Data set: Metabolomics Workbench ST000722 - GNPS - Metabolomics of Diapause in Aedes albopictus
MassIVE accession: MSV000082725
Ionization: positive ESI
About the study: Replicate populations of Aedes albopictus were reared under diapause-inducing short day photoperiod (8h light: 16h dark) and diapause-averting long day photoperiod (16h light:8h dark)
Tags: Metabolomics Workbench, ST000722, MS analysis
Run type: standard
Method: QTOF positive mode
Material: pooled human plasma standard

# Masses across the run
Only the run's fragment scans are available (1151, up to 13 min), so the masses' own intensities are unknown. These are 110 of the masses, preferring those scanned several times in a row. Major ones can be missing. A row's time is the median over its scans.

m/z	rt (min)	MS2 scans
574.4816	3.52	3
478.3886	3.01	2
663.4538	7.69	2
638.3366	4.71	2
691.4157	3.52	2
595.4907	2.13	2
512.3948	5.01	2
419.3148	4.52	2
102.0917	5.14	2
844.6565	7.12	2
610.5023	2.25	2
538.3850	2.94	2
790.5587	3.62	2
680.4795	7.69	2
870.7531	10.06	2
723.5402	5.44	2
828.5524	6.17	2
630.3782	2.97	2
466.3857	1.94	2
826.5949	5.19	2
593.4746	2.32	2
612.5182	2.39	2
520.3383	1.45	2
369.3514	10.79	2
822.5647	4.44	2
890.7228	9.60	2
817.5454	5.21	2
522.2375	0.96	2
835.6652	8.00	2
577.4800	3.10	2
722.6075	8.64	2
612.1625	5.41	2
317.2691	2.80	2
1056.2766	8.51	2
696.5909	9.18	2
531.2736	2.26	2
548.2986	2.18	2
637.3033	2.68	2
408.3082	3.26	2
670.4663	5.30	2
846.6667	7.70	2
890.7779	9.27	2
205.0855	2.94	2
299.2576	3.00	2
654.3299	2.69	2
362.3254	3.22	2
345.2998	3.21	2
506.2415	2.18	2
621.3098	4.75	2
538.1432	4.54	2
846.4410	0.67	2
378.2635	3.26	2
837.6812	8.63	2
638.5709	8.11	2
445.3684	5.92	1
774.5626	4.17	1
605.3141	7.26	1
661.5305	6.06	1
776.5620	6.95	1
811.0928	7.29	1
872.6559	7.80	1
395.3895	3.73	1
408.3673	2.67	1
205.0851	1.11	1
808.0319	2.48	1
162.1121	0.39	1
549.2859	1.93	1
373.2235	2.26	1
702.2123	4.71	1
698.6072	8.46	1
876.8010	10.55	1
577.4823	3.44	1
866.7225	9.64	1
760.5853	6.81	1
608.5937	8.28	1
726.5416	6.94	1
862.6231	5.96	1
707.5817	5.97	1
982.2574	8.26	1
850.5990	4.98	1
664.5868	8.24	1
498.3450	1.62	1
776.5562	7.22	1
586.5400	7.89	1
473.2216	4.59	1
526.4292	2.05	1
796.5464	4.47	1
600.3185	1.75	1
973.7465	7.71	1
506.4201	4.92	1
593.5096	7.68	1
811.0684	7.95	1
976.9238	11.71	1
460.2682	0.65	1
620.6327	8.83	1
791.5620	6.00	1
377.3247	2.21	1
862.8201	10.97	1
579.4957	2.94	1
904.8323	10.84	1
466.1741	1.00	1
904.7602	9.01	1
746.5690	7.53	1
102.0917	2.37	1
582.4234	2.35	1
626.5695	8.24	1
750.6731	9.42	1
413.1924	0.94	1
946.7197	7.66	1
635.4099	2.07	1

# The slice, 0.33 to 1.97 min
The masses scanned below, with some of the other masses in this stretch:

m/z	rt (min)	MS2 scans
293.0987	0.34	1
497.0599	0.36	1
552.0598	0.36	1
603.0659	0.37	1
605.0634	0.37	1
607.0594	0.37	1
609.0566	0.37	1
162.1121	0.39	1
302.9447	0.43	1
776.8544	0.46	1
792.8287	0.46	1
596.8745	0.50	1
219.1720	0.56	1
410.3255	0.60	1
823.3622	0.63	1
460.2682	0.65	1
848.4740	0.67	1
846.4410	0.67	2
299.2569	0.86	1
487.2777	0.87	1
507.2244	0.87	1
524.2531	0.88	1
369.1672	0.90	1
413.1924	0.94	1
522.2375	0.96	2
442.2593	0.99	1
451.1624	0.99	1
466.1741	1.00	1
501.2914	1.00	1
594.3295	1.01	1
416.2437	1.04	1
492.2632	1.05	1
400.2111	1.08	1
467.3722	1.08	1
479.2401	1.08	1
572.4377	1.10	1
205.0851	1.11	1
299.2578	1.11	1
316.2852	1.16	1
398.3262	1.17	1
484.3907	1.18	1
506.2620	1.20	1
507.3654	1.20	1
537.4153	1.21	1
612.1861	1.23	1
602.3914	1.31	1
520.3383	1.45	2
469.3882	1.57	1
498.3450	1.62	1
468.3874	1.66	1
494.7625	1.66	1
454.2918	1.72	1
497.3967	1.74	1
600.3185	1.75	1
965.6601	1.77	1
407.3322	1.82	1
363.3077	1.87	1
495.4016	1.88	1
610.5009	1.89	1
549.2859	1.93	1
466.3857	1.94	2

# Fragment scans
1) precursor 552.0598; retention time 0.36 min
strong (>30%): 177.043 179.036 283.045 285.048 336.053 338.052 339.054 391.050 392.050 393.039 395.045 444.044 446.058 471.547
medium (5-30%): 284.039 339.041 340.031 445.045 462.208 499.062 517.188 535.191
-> Tentative formulas, best first: C14H24N3O16P2+, score 0.16. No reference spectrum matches.

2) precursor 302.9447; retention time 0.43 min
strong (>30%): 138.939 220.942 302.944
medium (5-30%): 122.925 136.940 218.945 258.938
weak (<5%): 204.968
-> Likely inorganic or metal-containing ion. (p = 0.80)

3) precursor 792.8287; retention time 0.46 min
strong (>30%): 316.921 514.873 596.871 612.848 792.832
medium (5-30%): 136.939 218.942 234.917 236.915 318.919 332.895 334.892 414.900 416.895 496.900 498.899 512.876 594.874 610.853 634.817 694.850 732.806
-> Losses from the precursor: C2H4O2 to 732.806, H3PO4 to 694.850. Formula: undetermined. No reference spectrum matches.

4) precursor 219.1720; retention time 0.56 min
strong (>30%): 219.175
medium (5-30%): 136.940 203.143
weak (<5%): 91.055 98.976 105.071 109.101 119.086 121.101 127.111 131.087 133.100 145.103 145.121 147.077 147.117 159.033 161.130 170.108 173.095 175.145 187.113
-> By mass alone: 147.117 C11H15+, 109.101 C8H13+. Formula: undetermined. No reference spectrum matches.

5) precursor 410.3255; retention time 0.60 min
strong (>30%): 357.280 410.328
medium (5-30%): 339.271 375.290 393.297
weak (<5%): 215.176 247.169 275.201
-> Losses from the precursor: H2O + NH3 to 375.290. Tentative formulas, best first: C24H44NO4+, score 0.85. If right, neutral C24H40O4, [M+NH4]+. If C24H44NO4+: fragment formulas: 375.290 C24H39O3+, 357.280 C24H37O2+. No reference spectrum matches.

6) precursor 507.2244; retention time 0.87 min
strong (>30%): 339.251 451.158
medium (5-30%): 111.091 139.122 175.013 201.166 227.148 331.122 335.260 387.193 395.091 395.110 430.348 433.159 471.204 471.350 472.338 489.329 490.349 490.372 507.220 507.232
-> By mass alone: 139.122 C8H15N2+, 111.091 C6H11N2+. Formula: undetermined. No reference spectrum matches.

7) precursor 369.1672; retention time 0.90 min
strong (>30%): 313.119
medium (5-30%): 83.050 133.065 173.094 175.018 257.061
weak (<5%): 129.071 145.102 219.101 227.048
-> Ion formula probably C20H26NaO5+.

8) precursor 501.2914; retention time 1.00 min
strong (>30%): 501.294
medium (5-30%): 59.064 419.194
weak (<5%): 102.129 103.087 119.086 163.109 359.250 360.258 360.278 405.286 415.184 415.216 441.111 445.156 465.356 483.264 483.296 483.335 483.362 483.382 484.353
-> By mass alone: 119.086 C9H11+, 103.087 C4H11N2O+. Formula: undetermined. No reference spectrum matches.

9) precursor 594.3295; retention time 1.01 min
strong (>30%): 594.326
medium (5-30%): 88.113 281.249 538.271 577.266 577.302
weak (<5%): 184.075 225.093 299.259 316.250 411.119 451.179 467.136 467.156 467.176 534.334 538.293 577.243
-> Losses from the precursor: NH3 to 577.302. By mass alone: 88.113 C5H14N+. Formula: undetermined. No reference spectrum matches.

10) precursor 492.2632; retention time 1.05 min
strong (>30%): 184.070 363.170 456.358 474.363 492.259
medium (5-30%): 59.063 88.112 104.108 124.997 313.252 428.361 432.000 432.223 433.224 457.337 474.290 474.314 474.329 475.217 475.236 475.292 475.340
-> Losses from the precursor: NH3 to 475.236. By mass alone: 104.108 C5H14NO+, 88.112 C5H14N+. Formula: undetermined. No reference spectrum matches.

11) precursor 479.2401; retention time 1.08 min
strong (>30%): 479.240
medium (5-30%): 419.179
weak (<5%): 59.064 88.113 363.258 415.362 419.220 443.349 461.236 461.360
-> Ion formula probably C27H36NaO6+.

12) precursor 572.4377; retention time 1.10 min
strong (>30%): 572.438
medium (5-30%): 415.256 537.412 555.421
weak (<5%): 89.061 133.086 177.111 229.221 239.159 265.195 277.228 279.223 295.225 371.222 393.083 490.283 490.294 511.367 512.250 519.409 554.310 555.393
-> The ion is C28H62NO10+. A better scan would help confirm this.

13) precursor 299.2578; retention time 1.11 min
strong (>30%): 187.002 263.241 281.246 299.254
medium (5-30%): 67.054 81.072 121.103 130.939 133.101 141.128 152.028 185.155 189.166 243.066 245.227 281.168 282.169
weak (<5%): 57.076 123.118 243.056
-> The ion is C18H35O3+.

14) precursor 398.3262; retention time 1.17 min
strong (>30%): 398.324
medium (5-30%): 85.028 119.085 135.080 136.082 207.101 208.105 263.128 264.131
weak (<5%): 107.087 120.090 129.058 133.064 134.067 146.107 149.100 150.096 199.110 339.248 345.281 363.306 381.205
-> By mass alone: 119.085 C9H11+, 85.028 C4H5O2+. Formula: undetermined. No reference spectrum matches.

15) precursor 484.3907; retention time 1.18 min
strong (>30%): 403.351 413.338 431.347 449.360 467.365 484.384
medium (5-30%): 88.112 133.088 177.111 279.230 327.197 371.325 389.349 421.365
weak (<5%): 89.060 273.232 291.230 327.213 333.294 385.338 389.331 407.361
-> Losses from the precursor: NH3 to 467.365. By mass alone: 88.112 C5H14N+. Formula: undetermined. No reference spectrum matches.

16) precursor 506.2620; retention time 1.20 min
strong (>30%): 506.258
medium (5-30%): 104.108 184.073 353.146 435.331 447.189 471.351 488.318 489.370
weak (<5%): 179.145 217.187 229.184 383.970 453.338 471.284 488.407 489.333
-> Losses from the precursor: C3H9N to 447.189. By mass alone: 104.108 C5H14NO+. Formula: undetermined. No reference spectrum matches.

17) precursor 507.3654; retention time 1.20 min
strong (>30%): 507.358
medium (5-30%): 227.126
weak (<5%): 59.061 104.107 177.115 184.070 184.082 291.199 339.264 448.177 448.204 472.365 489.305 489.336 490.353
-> By mass alone: 104.107 C5H14NO+, 59.061 C2H7N2+. Formula: undetermined. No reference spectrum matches.

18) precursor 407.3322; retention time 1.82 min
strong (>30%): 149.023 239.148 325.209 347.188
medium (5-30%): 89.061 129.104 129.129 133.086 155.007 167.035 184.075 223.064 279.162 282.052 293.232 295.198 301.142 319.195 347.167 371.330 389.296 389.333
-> By mass alone: 133.086 C6H13O3+. Formula: undetermined. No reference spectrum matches.

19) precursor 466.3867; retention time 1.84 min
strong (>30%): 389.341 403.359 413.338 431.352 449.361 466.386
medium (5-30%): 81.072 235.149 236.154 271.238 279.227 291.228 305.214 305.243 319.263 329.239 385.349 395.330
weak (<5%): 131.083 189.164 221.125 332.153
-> Losses from the precursor: NH3 to 449.361, H2O + NH3 to 431.352. Formula: undetermined. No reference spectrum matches.

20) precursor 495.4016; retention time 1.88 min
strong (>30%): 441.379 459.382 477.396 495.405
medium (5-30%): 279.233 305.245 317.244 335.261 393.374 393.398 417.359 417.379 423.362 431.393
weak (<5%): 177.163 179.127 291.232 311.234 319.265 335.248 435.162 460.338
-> Likely formula C30H54O5 ([M+H]+, ion C30H55O5+). (p = 0.81).
Assigned peaks: 495.405: C30H55O5+ precursor; 477.396: C30H53O4+ loss of H2O; 459.382: C30H51O3+ loss of 2 H2O; 423.362: C30H47O+; 417.359: C24H49O5+ loss of C6H6; 393.374: C26H49O2+; 319.265: C21H35O2+; 291.232: C19H31O2+; 179.127: C8H19O4+; 177.163: C13H21+

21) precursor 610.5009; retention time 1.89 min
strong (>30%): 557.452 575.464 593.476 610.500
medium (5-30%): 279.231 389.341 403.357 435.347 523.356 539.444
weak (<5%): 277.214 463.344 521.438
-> Losses from the precursor: NH3 to 593.476, H2O + NH3 to 575.464. Tentative formulas, best first: C34H69NNaO6+, score 0.09. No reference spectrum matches.

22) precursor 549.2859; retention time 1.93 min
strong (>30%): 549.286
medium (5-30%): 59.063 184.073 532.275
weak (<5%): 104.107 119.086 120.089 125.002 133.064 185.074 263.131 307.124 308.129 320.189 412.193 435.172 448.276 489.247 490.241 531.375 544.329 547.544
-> By mass alone: 119.086 C9H11+, 104.107 C5H14NO+. Formula: undetermined. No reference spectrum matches.

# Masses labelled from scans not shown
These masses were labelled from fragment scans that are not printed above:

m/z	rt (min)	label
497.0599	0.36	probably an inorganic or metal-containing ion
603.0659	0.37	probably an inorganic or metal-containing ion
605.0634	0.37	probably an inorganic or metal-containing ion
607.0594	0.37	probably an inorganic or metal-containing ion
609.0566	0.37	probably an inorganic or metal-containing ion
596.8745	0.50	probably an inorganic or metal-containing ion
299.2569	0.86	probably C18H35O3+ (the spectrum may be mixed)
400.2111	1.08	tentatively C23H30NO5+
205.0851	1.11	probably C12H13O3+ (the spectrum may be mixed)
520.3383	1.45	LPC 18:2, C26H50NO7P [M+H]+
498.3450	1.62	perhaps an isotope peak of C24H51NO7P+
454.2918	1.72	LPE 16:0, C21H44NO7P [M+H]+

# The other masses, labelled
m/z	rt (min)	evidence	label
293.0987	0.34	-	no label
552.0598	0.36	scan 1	no label
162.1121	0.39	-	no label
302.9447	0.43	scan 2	probably an inorganic or metal-containing ion
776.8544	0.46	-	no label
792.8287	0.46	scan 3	no label
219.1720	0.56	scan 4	no label
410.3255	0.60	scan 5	no label
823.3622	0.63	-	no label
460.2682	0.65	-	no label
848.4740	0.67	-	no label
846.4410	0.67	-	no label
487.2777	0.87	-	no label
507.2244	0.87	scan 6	no label
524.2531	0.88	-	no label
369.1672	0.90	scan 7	tentatively C20H26NaO5+
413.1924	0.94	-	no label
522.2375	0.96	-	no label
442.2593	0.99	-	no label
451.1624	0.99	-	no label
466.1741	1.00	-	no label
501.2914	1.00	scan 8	no label
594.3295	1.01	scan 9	no label
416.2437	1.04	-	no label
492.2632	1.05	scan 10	no label
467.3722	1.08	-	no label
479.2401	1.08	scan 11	tentatively C27H36NaO6+
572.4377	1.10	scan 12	probably C28H62NO10+
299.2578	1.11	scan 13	probably C18H35O3+
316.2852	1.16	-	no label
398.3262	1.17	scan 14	no label
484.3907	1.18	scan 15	no label
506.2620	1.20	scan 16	no label
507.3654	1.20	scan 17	no label
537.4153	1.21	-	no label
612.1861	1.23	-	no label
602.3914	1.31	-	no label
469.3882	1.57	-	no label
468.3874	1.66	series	probably an ethoxylated polymer, in a series with steps of C2H4O
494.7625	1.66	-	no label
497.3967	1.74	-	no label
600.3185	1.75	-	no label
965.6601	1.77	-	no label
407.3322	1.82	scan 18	no label
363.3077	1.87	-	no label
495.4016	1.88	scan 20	probably C30H54O5 [M+H]+
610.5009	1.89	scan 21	no label
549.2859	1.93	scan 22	no label
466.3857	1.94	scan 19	no label